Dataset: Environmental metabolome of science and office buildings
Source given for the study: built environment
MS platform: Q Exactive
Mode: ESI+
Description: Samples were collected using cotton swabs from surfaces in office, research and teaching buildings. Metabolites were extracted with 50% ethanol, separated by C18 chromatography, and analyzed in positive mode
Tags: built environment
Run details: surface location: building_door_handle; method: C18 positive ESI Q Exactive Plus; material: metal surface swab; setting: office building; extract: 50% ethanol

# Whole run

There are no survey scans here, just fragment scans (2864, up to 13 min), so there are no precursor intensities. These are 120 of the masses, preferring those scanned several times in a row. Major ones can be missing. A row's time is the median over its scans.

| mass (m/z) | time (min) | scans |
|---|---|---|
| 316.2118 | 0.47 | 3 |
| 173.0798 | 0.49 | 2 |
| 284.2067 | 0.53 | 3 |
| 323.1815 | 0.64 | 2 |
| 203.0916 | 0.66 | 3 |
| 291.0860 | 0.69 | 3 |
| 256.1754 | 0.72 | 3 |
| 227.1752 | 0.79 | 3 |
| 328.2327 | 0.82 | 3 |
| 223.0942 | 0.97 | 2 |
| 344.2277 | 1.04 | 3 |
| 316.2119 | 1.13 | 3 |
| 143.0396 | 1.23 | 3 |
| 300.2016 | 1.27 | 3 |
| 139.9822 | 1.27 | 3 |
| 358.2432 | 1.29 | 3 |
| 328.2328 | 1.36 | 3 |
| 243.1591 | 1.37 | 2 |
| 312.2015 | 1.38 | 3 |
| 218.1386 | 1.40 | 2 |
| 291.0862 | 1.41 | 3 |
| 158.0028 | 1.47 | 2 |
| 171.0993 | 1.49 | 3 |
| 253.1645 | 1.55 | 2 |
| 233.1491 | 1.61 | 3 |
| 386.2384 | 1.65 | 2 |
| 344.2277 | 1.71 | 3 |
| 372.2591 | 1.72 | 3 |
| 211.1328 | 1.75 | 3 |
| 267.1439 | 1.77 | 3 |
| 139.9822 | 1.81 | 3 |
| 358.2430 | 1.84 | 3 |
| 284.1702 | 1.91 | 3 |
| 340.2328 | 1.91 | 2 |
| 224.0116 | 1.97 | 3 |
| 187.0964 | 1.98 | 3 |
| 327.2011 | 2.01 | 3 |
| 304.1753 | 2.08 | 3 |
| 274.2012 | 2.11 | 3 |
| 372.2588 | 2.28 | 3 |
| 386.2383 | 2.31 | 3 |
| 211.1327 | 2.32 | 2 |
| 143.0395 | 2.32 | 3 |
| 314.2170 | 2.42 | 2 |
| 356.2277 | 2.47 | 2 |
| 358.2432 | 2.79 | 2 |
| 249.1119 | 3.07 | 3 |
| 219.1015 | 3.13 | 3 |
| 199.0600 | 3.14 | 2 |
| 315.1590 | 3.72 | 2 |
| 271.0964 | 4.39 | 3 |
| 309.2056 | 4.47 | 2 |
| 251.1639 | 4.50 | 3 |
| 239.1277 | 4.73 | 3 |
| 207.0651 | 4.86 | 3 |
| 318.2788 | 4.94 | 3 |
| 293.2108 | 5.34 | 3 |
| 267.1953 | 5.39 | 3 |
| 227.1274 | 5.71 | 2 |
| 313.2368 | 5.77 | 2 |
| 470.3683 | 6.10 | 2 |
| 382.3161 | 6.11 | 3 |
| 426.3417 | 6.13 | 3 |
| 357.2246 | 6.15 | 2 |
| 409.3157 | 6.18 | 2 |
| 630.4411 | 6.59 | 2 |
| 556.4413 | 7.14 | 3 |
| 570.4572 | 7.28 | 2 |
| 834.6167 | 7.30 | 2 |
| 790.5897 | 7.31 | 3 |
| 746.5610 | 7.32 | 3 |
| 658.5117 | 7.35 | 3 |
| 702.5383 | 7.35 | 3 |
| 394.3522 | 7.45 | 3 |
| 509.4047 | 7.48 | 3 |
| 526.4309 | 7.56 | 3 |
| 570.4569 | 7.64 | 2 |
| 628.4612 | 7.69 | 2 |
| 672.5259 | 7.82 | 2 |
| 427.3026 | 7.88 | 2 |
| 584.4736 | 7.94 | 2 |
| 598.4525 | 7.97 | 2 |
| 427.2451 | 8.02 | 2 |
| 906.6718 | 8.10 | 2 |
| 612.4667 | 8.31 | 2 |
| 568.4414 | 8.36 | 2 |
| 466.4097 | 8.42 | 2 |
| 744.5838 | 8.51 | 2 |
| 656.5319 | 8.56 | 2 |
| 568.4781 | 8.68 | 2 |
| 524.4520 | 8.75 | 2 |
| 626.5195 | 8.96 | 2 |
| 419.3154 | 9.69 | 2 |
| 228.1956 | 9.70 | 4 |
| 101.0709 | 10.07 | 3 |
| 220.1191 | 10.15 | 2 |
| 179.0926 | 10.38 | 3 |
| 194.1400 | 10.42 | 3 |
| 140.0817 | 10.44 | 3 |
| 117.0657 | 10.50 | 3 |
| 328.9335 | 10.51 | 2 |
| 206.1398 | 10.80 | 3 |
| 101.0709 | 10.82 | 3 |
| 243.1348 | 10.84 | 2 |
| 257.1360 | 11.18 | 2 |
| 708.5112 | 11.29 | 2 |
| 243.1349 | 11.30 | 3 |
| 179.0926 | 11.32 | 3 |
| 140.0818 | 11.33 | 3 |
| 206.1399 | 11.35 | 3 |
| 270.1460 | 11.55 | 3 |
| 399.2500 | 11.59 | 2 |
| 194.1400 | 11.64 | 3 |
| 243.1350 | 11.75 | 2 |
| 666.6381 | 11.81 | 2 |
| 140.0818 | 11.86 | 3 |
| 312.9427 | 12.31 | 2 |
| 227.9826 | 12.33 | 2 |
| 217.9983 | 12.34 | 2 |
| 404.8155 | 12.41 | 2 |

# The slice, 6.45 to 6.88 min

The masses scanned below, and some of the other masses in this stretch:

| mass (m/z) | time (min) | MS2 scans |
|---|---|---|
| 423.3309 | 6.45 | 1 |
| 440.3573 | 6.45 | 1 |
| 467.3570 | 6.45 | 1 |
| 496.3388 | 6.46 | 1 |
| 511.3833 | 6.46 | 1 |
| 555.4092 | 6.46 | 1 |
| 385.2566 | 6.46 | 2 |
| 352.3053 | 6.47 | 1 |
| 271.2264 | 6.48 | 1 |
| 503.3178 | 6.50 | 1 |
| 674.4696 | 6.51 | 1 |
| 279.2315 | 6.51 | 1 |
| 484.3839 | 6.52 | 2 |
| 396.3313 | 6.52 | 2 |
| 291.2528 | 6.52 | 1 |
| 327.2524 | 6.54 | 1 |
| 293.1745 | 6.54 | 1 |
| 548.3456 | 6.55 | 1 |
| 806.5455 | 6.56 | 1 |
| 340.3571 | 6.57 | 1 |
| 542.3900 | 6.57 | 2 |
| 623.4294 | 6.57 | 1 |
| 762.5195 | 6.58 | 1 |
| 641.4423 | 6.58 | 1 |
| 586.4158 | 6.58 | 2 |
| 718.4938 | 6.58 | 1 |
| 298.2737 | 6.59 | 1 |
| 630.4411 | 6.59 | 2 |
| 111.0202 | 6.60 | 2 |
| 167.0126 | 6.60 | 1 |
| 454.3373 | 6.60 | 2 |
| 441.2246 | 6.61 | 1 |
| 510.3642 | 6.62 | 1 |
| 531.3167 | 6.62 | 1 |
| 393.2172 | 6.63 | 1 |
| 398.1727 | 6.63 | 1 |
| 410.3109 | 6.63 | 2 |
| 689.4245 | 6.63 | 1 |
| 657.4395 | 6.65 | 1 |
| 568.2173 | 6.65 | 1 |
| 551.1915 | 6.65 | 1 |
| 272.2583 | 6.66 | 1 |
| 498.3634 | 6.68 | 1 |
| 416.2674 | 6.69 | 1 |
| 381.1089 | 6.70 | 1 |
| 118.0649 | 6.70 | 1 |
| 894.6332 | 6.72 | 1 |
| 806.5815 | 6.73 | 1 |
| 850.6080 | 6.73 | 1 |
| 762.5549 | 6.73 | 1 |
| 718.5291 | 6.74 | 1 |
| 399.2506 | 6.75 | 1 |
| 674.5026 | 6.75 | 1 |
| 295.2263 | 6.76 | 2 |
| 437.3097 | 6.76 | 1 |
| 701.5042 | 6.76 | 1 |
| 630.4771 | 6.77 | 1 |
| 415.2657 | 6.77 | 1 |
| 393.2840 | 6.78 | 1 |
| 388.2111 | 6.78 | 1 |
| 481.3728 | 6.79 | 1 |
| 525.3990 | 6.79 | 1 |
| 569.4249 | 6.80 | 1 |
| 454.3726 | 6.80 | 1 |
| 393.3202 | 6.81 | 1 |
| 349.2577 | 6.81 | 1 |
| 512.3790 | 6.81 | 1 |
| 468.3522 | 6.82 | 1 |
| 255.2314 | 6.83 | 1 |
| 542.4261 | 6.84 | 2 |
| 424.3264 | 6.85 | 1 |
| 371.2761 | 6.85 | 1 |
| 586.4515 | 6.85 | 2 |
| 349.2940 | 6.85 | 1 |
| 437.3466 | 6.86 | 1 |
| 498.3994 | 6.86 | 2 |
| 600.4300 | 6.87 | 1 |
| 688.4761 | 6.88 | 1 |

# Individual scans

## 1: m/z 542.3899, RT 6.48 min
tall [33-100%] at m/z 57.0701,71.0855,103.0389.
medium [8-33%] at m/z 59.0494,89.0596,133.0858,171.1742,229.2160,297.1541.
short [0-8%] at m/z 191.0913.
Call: Likely formula C26H52O10 ([M+NH4]+, ion C26H56NO10+). A better scan would help confirm this.
Assigned peaks: 297.1541 C12H25O8+; 229.2160 C14H29O2+; 191.0913 C8H15O5+; 171.1742 C11H23O+; 133.0858 C6H13O3+; 103.0389 C4H7O3+; 89.0596 C4H9O2+; 71.0855 C5H11+; 59.0494 C3H7O+; 57.0701 C4H9+
Chance of each structure for C26H52O10 [M+NH4]+: CCCCCCCCCCOCCOCCOCCOCCOCCOCCOCCOCC(=O)O, p=0.46; none of these, p=0.54

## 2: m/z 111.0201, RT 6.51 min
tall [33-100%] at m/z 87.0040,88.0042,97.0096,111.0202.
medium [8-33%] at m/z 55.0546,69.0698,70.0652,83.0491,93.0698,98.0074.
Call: Not annotated.

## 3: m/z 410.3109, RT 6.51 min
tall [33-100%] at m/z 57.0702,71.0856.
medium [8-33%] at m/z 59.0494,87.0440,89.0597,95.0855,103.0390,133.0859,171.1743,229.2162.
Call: Likely formula C20H40O7 ([M+NH4]+, ion C20H44NO7+).
Assigned peaks: 229.2162 C14H29O2+ loss of C6H15NO5; 171.1743 C11H23O+; 133.0859 C6H13O3+; 103.0390 C4H7O3+; 95.0855 C7H11+; 89.0597 C4H9O2+; 87.0440 C4H7O2+; 71.0856 C5H11+; 59.0494 C3H7O+; 57.0702 C4H9+

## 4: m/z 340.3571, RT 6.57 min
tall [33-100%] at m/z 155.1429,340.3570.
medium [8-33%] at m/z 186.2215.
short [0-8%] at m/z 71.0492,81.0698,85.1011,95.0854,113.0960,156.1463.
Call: The ion is C22H46NO+.
Assigned peaks: 340.3570 C22H46NO+ precursor; 186.2215 C12H28N+ loss of C10H18O; 155.1429 C10H19O+ loss of C12H27N; 113.0960 C7H13O+; 95.0854 C7H11+; 85.1011 C6H13+; 81.0698 C6H9+; 71.0492 C4H7O+

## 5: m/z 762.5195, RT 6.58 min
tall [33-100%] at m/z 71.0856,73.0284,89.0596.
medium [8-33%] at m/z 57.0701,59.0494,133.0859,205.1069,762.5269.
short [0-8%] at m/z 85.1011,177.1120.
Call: By mass alone: 133.0859 C6H13O3+, 89.0596 C4H9O2+, 85.1011 C6H13+, 73.0284 C3H5O2+, 71.0856 C5H11+, 59.0494 C3H7O+, 57.0701 C4H9+. Often a marker: 133.0859 (polyethylene glycol unit), 89.0596 (polyethylene glycol unit); isomers are possible.

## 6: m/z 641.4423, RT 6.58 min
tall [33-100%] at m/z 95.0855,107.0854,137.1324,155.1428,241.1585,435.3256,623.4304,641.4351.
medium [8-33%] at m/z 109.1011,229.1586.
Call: Losses from the precursor: H2O to 623.4304. Ranked ion formulas (unconfirmed): C39H61O7+, score 0.72; C40H57N4O3+, score 0.18. Top candidate: [M+H]+ of C39H60O7. If C39H61O7+: assigned product ions: 623.4304 C39H59O6+, 435.3256 C30H43O2+, 241.1585 C17H21O+, 229.1586 C16H21O+, 155.1428 C10H19O+, 137.1324 C10H17+, 109.1011 C8H13+, 107.0854 C8H11+, 95.0855 C7H11+.

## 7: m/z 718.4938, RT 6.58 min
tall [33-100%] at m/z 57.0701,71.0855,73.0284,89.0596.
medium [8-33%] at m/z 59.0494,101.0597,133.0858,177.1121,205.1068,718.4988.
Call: By mass alone: 133.0858 C6H13O3+, 101.0597 C5H9O2+, 89.0596 C4H9O2+, 73.0284 C3H5O2+, 71.0855 C5H11+, 59.0494 C3H7O+, 57.0701 C4H9+. Often a marker: 133.0858 (polyethylene glycol unit), 89.0596 (polyethylene glycol unit); isomers are possible. Ranked ion formulas (unconfirmed): C34H72NO14+, score 0.29.

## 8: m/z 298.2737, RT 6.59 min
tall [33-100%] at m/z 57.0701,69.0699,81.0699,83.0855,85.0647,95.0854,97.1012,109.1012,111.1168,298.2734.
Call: The ion is C18H36NO2+.
Assigned peaks: 298.2734 C18H36NO2+ precursor; 111.1168 C8H15+ loss of C10H21NO2; 109.1012 C8H13+ loss of C10H23NO2; 97.1012 C7H13+; 95.0854 C7H11+; 85.0647 C5H9O+; 83.0855 C6H11+; 81.0699 C6H9+; 69.0699 C5H9+; 57.0701 C4H9+

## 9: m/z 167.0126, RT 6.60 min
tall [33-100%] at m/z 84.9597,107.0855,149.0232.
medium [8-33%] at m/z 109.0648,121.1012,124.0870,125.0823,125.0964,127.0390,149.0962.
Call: Probably not a sample metabolite as such: calcium adduct ion, CaC5H7N2O2+. A better scan would help confirm this.

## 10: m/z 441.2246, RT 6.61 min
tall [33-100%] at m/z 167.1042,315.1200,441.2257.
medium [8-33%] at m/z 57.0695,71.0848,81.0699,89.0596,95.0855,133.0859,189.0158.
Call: Ion formula probably C24H34NaO6+.
Assigned peaks: 441.2257 C24H34NaO6+ precursor; 315.1200 C16H20NaO5+ loss of C8H14O; 189.0158 C8H6NaO4+; 167.1042 C8H16NaO2+; 95.0855 C7H11+; 81.0699 C6H9+; 71.0848 C5H11+; 57.0695 C4H9+

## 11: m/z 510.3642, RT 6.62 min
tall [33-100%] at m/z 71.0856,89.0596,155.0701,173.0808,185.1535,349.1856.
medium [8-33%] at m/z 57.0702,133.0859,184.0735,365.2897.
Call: By mass alone: 173.0808 C8H13O4+, 155.0701 C8H11O3+, 133.0859 C6H13O3+, 89.0596 C4H9O2+, 71.0856 C5H11+, 57.0702 C4H9+. Often a marker: 133.0859 (polyethylene glycol unit), 89.0596 (polyethylene glycol unit); isomers are possible. Ranked ion formulas (unconfirmed): C25H52NO9+, score 0.41.

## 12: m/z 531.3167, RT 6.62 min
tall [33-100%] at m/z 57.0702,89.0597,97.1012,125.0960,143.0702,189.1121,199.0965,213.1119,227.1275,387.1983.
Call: Ion formula probably C27H47O10+.
Assigned peaks: 227.1275 C12H19O4+; 213.1119 C11H17O4+; 199.0965 C10H15O4+; 189.1121 C9H17O4+; 143.0702 C7H11O3+; 125.0960 C8H13O+; 97.1012 C7H13+; 89.0597 C4H9O2+; 57.0702 C4H9+

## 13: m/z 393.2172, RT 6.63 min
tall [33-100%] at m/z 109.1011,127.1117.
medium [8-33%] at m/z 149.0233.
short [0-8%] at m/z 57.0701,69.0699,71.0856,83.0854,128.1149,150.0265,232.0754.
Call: Likely formula C24H25NO3 ([M+NH4]+, ion C24H29N2O3+). Likely class: Benzene and substituted derivatives.
Assigned peaks: 232.0754 C16H10NO+ loss of C8H19NO2; 149.0233 C8H5O3+; 127.1117 C8H15O+; 109.1011 C8H13+; 83.0854 C6H11+; 71.0856 C5H11+; 69.0699 C5H9+; 57.0701 C4H9+

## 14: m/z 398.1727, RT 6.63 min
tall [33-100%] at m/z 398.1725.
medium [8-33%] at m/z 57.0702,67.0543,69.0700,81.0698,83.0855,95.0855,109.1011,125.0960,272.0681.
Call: Appears at about the same time as scan 13, and together they fit one molecule, C24H25NO3, as [M+NH4]+ there and [M+Na]+ here. The ion is then C24H25NNaO3+.
Assigned peaks: 398.1725 C24H25NNaO3+ precursor; 272.0681 C16H11NNaO2+ loss of C8H14O; 125.0960 C8H13O+; 109.1011 C8H13+; 95.0855 C7H11+; 83.0855 C6H11+; 81.0698 C6H9+; 69.0700 C5H9+; 67.0543 C5H7+; 57.0702 C4H9+

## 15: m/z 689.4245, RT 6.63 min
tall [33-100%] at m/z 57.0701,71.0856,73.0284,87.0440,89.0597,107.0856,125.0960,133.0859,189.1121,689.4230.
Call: Ranked ion formulas (unconfirmed): C39H61O10+, score 0.57. Top candidate: [M+H]+ of C39H60O10. If C39H61O10+: fragment formulas: 189.1121 C9H17O4+, 125.0960 C8H13O+, 107.0856 C8H11+, 87.0440 C4H7O2+, 73.0284 C3H5O2+, 71.0856 C5H11+, 57.0701 C4H9+.

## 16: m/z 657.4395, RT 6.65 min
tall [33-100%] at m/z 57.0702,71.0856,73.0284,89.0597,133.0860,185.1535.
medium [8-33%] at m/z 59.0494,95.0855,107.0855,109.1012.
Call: Ranked ion formulas (unconfirmed): C32H65O13+, score 0.53. Top candidate: [M+H]+ of C32H64O13. If C32H65O13+: peaks explained: 185.1535 C11H21O2+, 133.0860 C6H13O3+, 109.1012 C8H13+, 107.0855 C8H11+, 95.0855 C7H11+, 89.0597 C4H9O2+, 73.0284 C3H5O2+, 71.0856 C5H11+, 59.0494 C3H7O+, 57.0702 C4H9+.

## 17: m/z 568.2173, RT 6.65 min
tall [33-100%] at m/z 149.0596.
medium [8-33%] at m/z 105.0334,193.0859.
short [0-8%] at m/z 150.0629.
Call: Likely formula C30H30O10 ([M+NH4]+, ion C30H34NO10+).
Assigned peaks: 193.0859 C11H13O3+; 149.0596 C9H9O2+; 105.0334 C7H5O+
Chance of each structure for C30H30O10 [M+NH4]+: O=C(OCCOCCOC(=O)c1ccccc1C(=O)OCCOCCOC(=O)c1ccccc1)c1ccccc1 (in silico), p=0.19; none of these, p=0.81

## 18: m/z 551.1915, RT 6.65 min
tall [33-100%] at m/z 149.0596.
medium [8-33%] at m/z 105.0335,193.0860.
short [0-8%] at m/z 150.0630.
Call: Elutes with scan 17, and together they fit one molecule, C30H30O10, as [M+NH4]+ there and [M+H]+ here. The ion is then C30H31O10+.
Assigned peaks: 193.0860 C11H13O3+; 149.0596 C9H9O2+; 105.0335 C7H5O+

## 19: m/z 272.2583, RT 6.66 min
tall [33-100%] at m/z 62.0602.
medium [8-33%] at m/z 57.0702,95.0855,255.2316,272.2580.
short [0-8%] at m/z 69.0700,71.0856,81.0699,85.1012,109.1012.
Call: Fragments are those of a N-acylethanolamine. Mass fits NAE 14:0, C16H33NO2, as [M+H]+.
Assigned peaks: 272.2580 C16H34NO2+ precursor; 255.2316 C16H31O2+ loss of NH3; 109.1012 C8H13+; 95.0855 C7H11+; 85.1012 C6H13+ loss of C10H21NO2; 81.0699 C6H9+; 71.0856 C5H11+; 69.0700 C5H9+; 62.0602 C2H8NO+; 57.0702 C4H9+

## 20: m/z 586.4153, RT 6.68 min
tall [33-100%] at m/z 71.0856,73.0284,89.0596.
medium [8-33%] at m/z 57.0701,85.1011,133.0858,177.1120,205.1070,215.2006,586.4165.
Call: Likely formula C28H56O11 ([M+NH4]+, ion C28H60NO11+). Likely class: Carboxylic acids and derivatives.
Assigned peaks: 586.4165 C28H60NO11+ precursor; 215.2006 C13H27O2+; 205.1070 C9H17O5+; 177.1120 C8H17O4+; 133.0858 C6H13O3+; 89.0596 C4H9O2+; 85.1011 C6H13+; 73.0284 C3H5O2+; 71.0856 C5H11+; 57.0701 C4H9+

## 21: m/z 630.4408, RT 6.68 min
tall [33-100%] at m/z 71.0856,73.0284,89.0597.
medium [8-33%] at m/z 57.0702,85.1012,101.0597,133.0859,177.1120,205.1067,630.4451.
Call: Ion formula probably C30H64NO12+. A better scan would help confirm this.
Assigned peaks: 630.4451 C30H64NO12+ precursor; 205.1067 C9H17O5+; 177.1120 C8H17O4+; 133.0859 C6H13O3+; 101.0597 C5H9O2+; 89.0597 C4H9O2+; 85.1012 C6H13+; 73.0284 C3H5O2+; 71.0856 C5H11+; 57.0702 C4H9+
Chance of each structure for C30H60O12 [M+NH4]+: CCCCCCCCCCOCCOCCOCCOCCOCCOCCOCCOCCOCCOCC(=O)O, p=0.36; none of these, p=0.64

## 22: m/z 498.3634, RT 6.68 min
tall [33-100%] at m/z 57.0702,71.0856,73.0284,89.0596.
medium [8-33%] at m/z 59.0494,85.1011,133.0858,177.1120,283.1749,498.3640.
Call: Likely formula C24H48O9 ([M+NH4]+, ion C24H52NO9+). A better scan would help confirm this.
Assigned peaks: 498.3640 C24H52NO9+ precursor; 283.1749 C12H27O7+; 177.1120 C8H17O4+; 133.0858 C6H13O3+; 89.0596 C4H9O2+; 85.1011 C6H13+; 73.0284 C3H5O2+; 71.0856 C5H11+; 59.0494 C3H7O+; 57.0702 C4H9+
Chance of each structure for C24H48O9 [M+NH4]+: CCCCCCCCCCOCCOCCOCCOCCOCCOCCOCC(=O)O, p=0.47; none of these, p=0.53

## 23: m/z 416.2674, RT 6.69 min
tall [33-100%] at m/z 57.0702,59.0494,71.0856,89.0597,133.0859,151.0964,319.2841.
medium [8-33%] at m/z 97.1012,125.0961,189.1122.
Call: [M+NH4]+ of C18H38O7S; a weak lead is 2-[2-(2-dodecoxyethoxy)ethoxy]ethyl hydrogen sulfate, CCCCCCCCCCCCOCCOCCOCCOS(=O)(=O)O or something close to it. Likely class: Organic sulfuric acids and derivatives.
Assigned peaks: 319.2841 C18H39O4+ loss of H3NO3S; 189.1122 C9H17O4+; 151.0964 C6H15O4+; 133.0859 C6H13O3+; 125.0961 C8H13O+; 97.1012 C7H13+; 89.0597 C4H9O2+; 71.0856 C5H11+; 59.0494 C3H7O+; 57.0702 C4H9+

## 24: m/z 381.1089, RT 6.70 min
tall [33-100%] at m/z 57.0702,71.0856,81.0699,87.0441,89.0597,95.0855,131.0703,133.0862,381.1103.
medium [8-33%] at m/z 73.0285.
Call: By mass alone: 133.0862 C6H13O3+, 131.0703 C6H11O3+, 95.0855 C7H11+, 89.0597 C4H9O2+, 87.0441 C4H7O2+, 81.0699 C6H9+, 73.0285 C3H5O2+, 71.0856 C5H11+, 57.0702 C4H9+. Often a marker: 133.0862 (polyethylene glycol unit), 89.0597 (polyethylene glycol unit); isomers are possible.

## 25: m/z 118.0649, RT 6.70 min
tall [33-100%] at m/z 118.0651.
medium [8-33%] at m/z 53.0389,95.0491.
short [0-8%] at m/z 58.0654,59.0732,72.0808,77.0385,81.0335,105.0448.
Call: Ion formula probably C8H8N+.

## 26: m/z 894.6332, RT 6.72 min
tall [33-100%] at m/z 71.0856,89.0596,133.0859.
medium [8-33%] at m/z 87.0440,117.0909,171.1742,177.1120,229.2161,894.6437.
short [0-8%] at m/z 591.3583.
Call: [M+NH4]+ of C43H88O17; a weak lead is CCCCCCCCCCCOCCOCCOCCOCCOCCOCCOCCOCCOCCOCCOCCOCCOCCOCCOCCOCCO or something close to it. A better scan would help confirm this.
Assigned peaks: 894.6437 C43H92NO17+ precursor; 591.3583 C26H55O14+; 229.2161 C14H29O2+; 177.1120 C8H17O4+; 171.1742 C11H23O+; 133.0859 C6H13O3+; 117.0909 C6H13O2+; 89.0596 C4H9O2+; 87.0440 C4H7O2+; 71.0856 C5H11+

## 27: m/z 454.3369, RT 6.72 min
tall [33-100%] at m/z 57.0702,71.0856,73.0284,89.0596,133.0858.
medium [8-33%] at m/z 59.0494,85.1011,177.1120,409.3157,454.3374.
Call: Ion formula probably C22H48NO8+.
Assigned peaks: 454.3374 C22H48NO8+ precursor; 409.3157 C21H45O7+ loss of CH3NO; 177.1120 C8H17O4+; 133.0858 C6H13O3+; 89.0596 C4H9O2+; 85.1011 C6H13+; 73.0284 C3H5O2+; 71.0856 C5H11+; 59.0494 C3H7O+; 57.0702 C4H9+

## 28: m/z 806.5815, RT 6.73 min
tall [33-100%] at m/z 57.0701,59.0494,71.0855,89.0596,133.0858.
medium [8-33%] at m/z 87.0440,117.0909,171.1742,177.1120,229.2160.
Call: [M+NH4]+ of C39H80O15; a weak lead is CCCCCCCCCCCOCCOCCOCCOCCOCCOCCOCCOCCOCCOCCOCCOCCOCCOCCO or something close to it. Likely class: Organooxygen compounds.
Assigned peaks: 229.2160 C14H29O2+; 177.1120 C8H17O4+; 171.1742 C11H23O+; 133.0858 C6H13O3+; 117.0909 C6H13O2+; 89.0596 C4H9O2+; 87.0440 C4H7O2+; 71.0855 C5H11+; 59.0494 C3H7O+; 57.0701 C4H9+
Chance of each structure for C39H80O15 [M+NH4]+: CCCCCCCCCCCOCCOCCOCCOCCOCCOCCOCCOCCOCCOCCOCCOCCOCCOCCO, p=0.38; none of these, p=0.62

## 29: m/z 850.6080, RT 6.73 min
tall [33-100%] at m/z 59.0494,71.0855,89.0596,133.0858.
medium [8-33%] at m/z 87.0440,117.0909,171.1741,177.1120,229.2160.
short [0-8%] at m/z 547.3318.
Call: Ion formula probably C41H88NO16+.
Assigned peaks: 547.3318 C24H51O13+; 229.2160 C14H29O2+; 177.1120 C8H17O4+; 171.1741 C11H23O+; 133.0858 C6H13O3+; 117.0909 C6H13O2+; 89.0596 C4H9O2+; 87.0440 C4H7O2+; 71.0855 C5H11+; 59.0494 C3H7O+
Chance of each structure for C41H84O16 [M+NH4]+: CCCCCCCCOCC(C)OCC(C)OCC(C)OCCOCCOCCOCCOCCOCCOCCOCCOCCOCCOCCOCCO (in silico), p=0.14; none of these, p=0.86

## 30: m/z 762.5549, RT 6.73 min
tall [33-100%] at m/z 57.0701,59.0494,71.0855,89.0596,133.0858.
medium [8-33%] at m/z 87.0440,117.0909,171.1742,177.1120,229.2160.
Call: Likely formula C37H76O14 ([M+NH4]+, ion C37H80NO14+).
Assigned peaks: 229.2160 C14H29O2+; 177.1120 C8H17O4+; 171.1742 C11H23O+; 133.0858 C6H13O3+; 117.0909 C6H13O2+; 89.0596 C4H9O2+; 87.0440 C4H7O2+; 71.0855 C5H11+; 59.0494 C3H7O+; 57.0701 C4H9+
Chance of each structure for C37H76O14 [M+NH4]+: CCCCCCCCOCC(C)OCC(C)OCC(C)OCCOCCOCCOCCOCCOCCOCCOCCOCCOCCO (in silico), p=0.19; CCCCCCCCCCCOCCOCCOCCOCCOCCOCCOCCOCCOCCOCCOCCOCCOCCO, p=0.08; none of these, p=0.73

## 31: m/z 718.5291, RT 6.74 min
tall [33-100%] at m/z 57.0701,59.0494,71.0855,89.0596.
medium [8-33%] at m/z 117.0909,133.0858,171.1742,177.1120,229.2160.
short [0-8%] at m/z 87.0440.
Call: Ion formula probably C35H76NO13+.
Assigned peaks: 229.2160 C14H29O2+; 177.1120 C8H17O4+; 171.1742 C11H23O+; 133.0858 C6H13O3+; 117.0909 C6H13O2+; 89.0596 C4H9O2+; 87.0440 C4H7O2+; 71.0855 C5H11+; 59.0494 C3H7O+; 57.0701 C4H9+
Chance of each structure for C35H72O13 [M+NH4]+: CCCCCCCCOCC(C)OCC(C)OCC(C)OCCOCCOCCOCCOCCOCCOCCOCCOCCO (in silico), p=0.21; none of these, p=0.79

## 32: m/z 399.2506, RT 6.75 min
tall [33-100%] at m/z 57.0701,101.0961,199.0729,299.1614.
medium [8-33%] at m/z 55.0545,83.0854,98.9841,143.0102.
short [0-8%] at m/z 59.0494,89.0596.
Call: [M+H]+ of C18H39O7P, probably Tri(butoxyethyl)phosphate, CCCCOCCOP(=O)(OCCOCCCC)OCCOCCCC. Likely class: Organic phosphoric acids and derivatives.
Assigned peaks: 299.1614 C12H28O6P+ (*OP(=O)(OCCOCCCC)OCCOCCCC); 199.0729 C6H16O5P+; 143.0102 C2H8O5P+; 101.0961 C6H13O+ (*CCOCCCC); 98.9841 H4O4P+; 89.0596 C4H9O2+; 83.0854 C6H11+; 59.0494 C3H7O+; 57.0701 C4H9+ (*CCCC); 55.0545 C4H7+
Chance of each structure for C18H39O7P [M+H]+: Tri(butoxyethyl)phosphate, CCCCOCCOP(=O)(OCCOCCCC)OCCOCCCC, p=0.79; none of these, p=0.21

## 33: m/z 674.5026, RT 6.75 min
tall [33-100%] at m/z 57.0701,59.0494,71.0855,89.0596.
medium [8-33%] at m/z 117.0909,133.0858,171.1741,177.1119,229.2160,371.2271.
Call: Likely formula C33H68O12 ([M+NH4]+, ion C33H72NO12+). Likely class: Organooxygen compounds.
Assigned peaks: 371.2271 C16H35O9+; 229.2160 C14H29O2+; 177.1119 C8H17O4+; 171.1741 C11H23O+; 133.0858 C6H13O3+; 117.0909 C6H13O2+; 89.0596 C4H9O2+; 71.0855 C5H11+; 59.0494 C3H7O+; 57.0701 C4H9+
Chance of each structure for C33H68O12 [M+NH4]+: CCCCCCCCOCC(C)OCC(C)OCC(C)OCCOCCOCCOCCOCCOCCOCCOCCO (in silico), p=0.21; CCCCCCCCCCCOCCOCCOCCOCCOCCOCCOCCOCCOCCOCCOCCO, p=0.04; none of these, p=0.75

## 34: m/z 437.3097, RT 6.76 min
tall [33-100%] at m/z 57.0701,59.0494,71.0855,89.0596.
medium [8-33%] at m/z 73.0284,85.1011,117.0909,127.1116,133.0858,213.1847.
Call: Ion formula probably C22H45O8+. Another ion of the same compound would help confirm this.
Assigned peaks: 213.1847 C13H25O2+; 133.0858 C6H13O3+; 127.1116 C8H15O+; 117.0909 C6H13O2+; 89.0596 C4H9O2+; 85.1011 C6H13+; 73.0284 C3H5O2+; 71.0855 C5H11+; 59.0494 C3H7O+; 57.0701 C4H9+

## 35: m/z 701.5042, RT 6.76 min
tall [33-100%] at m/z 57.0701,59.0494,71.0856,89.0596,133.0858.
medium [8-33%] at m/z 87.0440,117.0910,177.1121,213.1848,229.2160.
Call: Likely formula C35H72O13 ([M+H]+, ion C35H73O13+). Likely class: Organooxygen compounds. A better scan would help confirm this.
Assigned peaks: 229.2160 C14H29O2+; 213.1848 C13H25O2+; 177.1121 C8H17O4+; 133.0858 C6H13O3+; 117.0910 C6H13O2+; 89.0596 C4H9O2+; 87.0440 C4H7O2+; 71.0856 C5H11+; 59.0494 C3H7O+; 57.0701 C4H9+
Chance of each structure for C35H72O13 [M+H]+: CCCCCCCCCCCOCCOCCOCCOCCOCCOCCOCCOCCOCCOCCOCCOCCO, p=0.39; none of these, p=0.61

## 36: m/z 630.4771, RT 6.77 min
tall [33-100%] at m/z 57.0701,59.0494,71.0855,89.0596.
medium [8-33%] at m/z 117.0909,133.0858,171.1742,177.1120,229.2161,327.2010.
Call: Likely formula C31H64O11 ([M+NH4]+, ion C31H68NO11+). Likely class: Organooxygen compounds.
Assigned peaks: 327.2010 C14H31O8+; 229.2161 C14H29O2+; 177.1120 C8H17O4+; 171.1742 C11H23O+; 133.0858 C6H13O3+; 117.0909 C6H13O2+; 89.0596 C4H9O2+; 71.0855 C5H11+; 59.0494 C3H7O+; 57.0701 C4H9+
Chance of each structure for C31H64O11 [M+NH4]+: CCCCCCCCOCC(C)OCC(C)OCC(C)OCCOCCOCCOCCOCCOCCOCCO (in silico), p=0.15; CCCCCCCCCCCOCCOCCOCCOCCOCCOCCOCCOCCOCCOCCO, p=0.03; none of these, p=0.82

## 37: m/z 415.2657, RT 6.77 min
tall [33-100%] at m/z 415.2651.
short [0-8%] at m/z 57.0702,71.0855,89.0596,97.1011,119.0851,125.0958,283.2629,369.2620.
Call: Likely formula C20H40O7 ([M+Na]+, ion C20H40NaO7+). Another ion of the same compound would help confirm this.
Assigned peaks: 415.2651 C20H40NaO7+ precursor; 369.2620 C19H38NaO5+ loss of CH2O2; 283.2629 C18H35O2+ loss of C2H5NaO5; 125.0958 C8H13O+; 119.0851 C9H11+; 97.1011 C7H13+; 89.0596 C4H9O2+; 71.0855 C5H11+; 57.0702 C4H9+

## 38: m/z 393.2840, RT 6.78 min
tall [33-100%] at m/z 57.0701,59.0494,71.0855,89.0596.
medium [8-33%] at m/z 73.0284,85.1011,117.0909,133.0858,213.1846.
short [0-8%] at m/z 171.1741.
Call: Comes out with scan 37, and together they fit one molecule, C20H40O7, as [M+Na]+ there and [M+H]+ here. The ion is then C20H41O7+.
Assigned peaks: 213.1846 C13H25O2+ loss of C7H16O5; 171.1741 C11H23O+; 133.0858 C6H13O3+; 117.0909 C6H13O2+; 89.0596 C4H9O2+; 85.1011 C6H13+; 73.0284 C3H5O2+; 71.0855 C5H11+; 59.0494 C3H7O+; 57.0701 C4H9+

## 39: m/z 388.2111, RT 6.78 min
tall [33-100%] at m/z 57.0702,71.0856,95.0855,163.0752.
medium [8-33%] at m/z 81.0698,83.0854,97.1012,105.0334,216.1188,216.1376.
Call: Ion formula probably C22H30NO5+. A better scan would help confirm this.
Assigned peaks: 216.1376 C14H18NO+ loss of C8H12O4; 163.0752 C10H11O2+; 105.0334 C7H5O+; 97.1012 C7H13+; 95.0855 C7H11+; 83.0854 C6H11+; 81.0698 C6H9+; 71.0856 C5H11+; 57.0702 C4H9+

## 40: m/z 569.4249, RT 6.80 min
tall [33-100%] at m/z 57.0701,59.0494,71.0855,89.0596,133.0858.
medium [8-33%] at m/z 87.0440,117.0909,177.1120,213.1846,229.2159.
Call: Ion formula probably C29H61O10+.
Assigned peaks: 229.2159 C14H29O2+; 213.1846 C13H25O2+; 177.1120 C8H17O4+; 133.0858 C6H13O3+; 117.0909 C6H13O2+; 89.0596 C4H9O2+; 87.0440 C4H7O2+; 71.0855 C5H11+; 59.0494 C3H7O+; 57.0701 C4H9+

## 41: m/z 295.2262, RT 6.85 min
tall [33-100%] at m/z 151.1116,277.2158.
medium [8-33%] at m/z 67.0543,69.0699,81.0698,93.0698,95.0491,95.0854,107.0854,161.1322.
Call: Likely formula C18H30O3 ([M+H]+, ion C18H31O3+). Likely class: Fatty Acyls.
Assigned peaks: 277.2158 C18H29O2+ loss of H2O; 161.1322 C12H17+ loss of C6H14O3; 151.1116 C10H15O+ loss of C8H16O2; 107.0854 C8H11+ loss of C10H20O3; 95.0854 C7H11+; 95.0491 C6H7O+; 93.0698 C7H9+; 81.0698 C6H9+; 69.0699 C5H9+; 67.0543 C5H7+

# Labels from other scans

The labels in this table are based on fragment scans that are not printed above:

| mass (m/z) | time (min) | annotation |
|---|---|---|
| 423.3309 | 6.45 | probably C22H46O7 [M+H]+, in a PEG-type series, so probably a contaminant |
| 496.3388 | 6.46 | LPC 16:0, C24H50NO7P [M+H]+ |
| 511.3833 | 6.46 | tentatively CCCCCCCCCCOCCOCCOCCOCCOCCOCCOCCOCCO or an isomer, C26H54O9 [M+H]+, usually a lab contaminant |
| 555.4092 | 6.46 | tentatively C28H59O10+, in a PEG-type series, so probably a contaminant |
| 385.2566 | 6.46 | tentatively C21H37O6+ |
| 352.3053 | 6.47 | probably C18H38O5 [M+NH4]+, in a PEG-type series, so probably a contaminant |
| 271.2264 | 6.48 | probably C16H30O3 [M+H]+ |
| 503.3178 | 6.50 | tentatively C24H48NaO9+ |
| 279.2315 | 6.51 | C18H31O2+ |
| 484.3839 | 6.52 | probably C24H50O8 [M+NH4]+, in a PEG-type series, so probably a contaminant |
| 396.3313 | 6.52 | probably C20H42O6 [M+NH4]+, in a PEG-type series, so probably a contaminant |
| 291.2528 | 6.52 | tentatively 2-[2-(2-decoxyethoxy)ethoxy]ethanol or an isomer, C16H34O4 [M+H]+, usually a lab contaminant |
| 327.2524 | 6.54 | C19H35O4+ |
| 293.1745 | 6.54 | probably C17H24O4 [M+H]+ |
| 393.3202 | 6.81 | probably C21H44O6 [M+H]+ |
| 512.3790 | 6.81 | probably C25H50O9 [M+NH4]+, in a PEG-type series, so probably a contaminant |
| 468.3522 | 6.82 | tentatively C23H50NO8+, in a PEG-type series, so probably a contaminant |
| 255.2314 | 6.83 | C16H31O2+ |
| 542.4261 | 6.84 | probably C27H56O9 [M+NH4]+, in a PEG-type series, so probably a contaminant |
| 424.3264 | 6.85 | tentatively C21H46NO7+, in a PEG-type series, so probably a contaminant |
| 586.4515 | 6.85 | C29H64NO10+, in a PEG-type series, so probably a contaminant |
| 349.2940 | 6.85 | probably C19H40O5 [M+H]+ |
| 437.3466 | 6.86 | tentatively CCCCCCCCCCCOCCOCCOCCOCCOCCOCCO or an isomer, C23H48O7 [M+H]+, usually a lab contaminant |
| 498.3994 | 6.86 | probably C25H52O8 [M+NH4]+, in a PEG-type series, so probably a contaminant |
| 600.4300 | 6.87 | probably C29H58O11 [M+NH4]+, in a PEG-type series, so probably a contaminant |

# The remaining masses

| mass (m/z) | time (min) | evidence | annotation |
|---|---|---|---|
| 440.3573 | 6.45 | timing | probably [M+NH4]+ of the molecule that gives 423.3309 (C22H46O7), in a PEG-type series, so probably a contaminant |
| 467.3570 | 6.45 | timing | probably [M+H]+ of the molecule that gives 484.3839 (C24H50O8), in a PEG-type series, so probably a contaminant |
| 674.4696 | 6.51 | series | likely a PEG-type polymer or detergent, one of a series 44.026 Da apart in neutral mass |
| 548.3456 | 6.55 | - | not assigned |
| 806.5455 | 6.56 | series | likely a PEG-type polymer or detergent, one of a series 44.026 Da apart in neutral mass |
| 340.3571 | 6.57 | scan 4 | C22H46NO+ |
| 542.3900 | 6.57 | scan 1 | probably C26H52O10 [M+NH4]+, in a PEG-type series, so probably a contaminant |
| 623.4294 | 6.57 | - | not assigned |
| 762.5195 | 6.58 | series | likely a PEG-type polymer or detergent, one of a series 44.026 Da apart in neutral mass |
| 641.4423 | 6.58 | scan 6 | not assigned |
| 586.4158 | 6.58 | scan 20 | probably C28H56O11 [M+NH4]+, in a PEG-type series, so probably a contaminant |
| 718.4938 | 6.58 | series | likely a PEG-type polymer or detergent, one of a series 44.026 Da apart in neutral mass |
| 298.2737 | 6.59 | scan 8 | C18H36NO2+ |
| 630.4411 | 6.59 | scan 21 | tentatively C30H64NO12+, in a PEG-type series, so probably a contaminant |
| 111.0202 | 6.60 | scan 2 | not assigned |
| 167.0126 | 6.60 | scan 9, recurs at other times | probably a calcium adduct ion (perhaps background, or a peak's tail) |
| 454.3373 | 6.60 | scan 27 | tentatively C22H48NO8+, in a PEG-type series, so probably a contaminant |
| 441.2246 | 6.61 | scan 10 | tentatively C24H34NaO6+ |
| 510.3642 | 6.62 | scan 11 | not assigned |
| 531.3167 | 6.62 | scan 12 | tentatively C27H47O10+ |
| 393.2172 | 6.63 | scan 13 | probably C24H25NO3 [M+NH4]+ |
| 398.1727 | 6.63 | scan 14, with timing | probably [M+Na]+ of the molecule that gives 393.2172 (C24H25NO3) |
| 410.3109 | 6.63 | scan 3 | probably C20H40O7 [M+NH4]+, in a PEG-type series, so probably a contaminant |
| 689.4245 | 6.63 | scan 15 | not assigned |
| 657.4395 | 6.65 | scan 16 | not assigned |
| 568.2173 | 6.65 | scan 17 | probably C30H30O10 [M+NH4]+ |
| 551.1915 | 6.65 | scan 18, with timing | probably [M+H]+ of the molecule that gives 568.2173 (C30H30O10) |
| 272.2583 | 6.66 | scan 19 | NAE 14:0, C16H33NO2 [M+H]+ |
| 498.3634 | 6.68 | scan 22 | probably C24H48O9 [M+NH4]+, in a PEG-type series, so probably a contaminant |
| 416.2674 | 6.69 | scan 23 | tentatively 2-[2-(2-dodecoxyethoxy)ethoxy]ethyl hydrogen sulfate or an isomer, C18H38O7S [M+NH4]+, usually a lab contaminant |
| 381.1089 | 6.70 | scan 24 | not assigned |
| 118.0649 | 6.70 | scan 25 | tentatively C8H8N+ |
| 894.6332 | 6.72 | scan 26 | tentatively CCCCCCCCCCCOCCOCCOCCOCCOCCOCCOCCOCCOCCOCCOCCOCCOCCOCCOCCOCCO or an isomer, C43H88O17 [M+NH4]+, usually a lab contaminant |
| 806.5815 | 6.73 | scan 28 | tentatively CCCCCCCCCCCOCCOCCOCCOCCOCCOCCOCCOCCOCCOCCOCCOCCOCCOCCO or an isomer, C39H80O15 [M+NH4]+, usually a lab contaminant |
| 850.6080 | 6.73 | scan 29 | tentatively C41H88NO16+ |
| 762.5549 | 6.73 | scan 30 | probably C37H76O14 [M+NH4]+, in a PEG-type series, so probably a contaminant |
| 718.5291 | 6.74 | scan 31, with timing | probably [M+NH4]+ of the molecule that gives 701.5042 (C35H72O13) |
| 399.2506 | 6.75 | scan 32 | likely Tri(butoxyethyl)phosphate, C18H39O7P [M+H]+, usually a lab contaminant |
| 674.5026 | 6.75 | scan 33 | probably C33H68O12 [M+NH4]+, in a PEG-type series, so probably a contaminant |
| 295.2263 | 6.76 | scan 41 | probably C18H30O3 [M+H]+ |
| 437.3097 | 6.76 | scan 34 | tentatively C22H45O8+ |
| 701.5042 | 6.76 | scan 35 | probably C35H72O13 [M+H]+ |
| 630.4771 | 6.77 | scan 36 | probably C31H64O11 [M+NH4]+, in a PEG-type series, so probably a contaminant |
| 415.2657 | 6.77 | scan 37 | probably C20H40O7 [M+Na]+ |
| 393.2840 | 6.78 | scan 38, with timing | probably [M+H]+ of the molecule that gives 415.2657 (C20H40O7) |
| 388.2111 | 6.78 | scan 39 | tentatively C22H30NO5+ |
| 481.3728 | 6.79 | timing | probably [M+H]+ of the molecule that gives 498.3994 (C25H52O8), in a PEG-type series, so probably a contaminant |
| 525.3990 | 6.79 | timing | probably [M+H]+ of the molecule that gives 542.4261 (C27H56O9), in a PEG-type series, so probably a contaminant |
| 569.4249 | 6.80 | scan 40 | tentatively C29H61O10+ |
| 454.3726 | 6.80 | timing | probably [M+NH4]+ of the molecule that gives 437.3466 (tentatively CCCCCCCCCCCOCCOCCOCCOCCOCCOCCO or an isomer), usually a lab contaminant |
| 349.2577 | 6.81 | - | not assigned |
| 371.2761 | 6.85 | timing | probably [M+Na]+ of the molecule that gives 349.2940 (C19H40O5) |
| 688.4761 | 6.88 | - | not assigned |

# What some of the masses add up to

- At 6.45 min, 2 masses probably come from one molecule, C22H46O7, in a PEG-type series, so probably a contaminant: 423.3309 [M+H]+ and 440.3573 [M+NH4]+.
- At 6.52 min, 2 masses probably come from one molecule, C24H50O8, in a PEG-type series, so probably a contaminant: 484.3839 [M+NH4]+ and 467.3570 [M+H]+.
- At 6.63 min, 2 masses probably come from one molecule, C24H25NO3: 393.2172 [M+NH4]+ and 398.1727 [M+Na]+.
- At 6.65 min, 2 masses probably come from one molecule, C30H30O10: 568.2173 [M+NH4]+ and 551.1915 [M+H]+.
- At 6.76 min, 2 masses probably come from one molecule, C35H72O13: 701.5042 [M+H]+ and 718.5291 [M+NH4]+.
- At 6.77 min, 2 masses probably come from one molecule, C20H40O7: 415.2657 [M+Na]+ and 393.2840 [M+H]+.
- At 6.84 min, 2 masses probably come from one molecule, C27H56O9, in a PEG-type series, so probably a contaminant: 542.4261 [M+NH4]+ and 525.3990 [M+H]+.
- At 6.85 min, 2 masses probably come from one molecule, C19H40O5: 349.2940 [M+H]+ and 371.2761 [M+Na]+.
- At 6.86 min, 2 masses probably come from one molecule, tentatively CCCCCCCCCCCOCCOCCOCCOCCOCCOCCO or an isomer (C23H48O7), usually a lab contaminant: 437.3466 [M+H]+ and 454.3726 [M+NH4]+.
- At 6.86 min, 2 masses probably come from one molecule, C25H52O8, in a PEG-type series, so probably a contaminant: 498.3994 [M+NH4]+ and 481.3728 [M+H]+.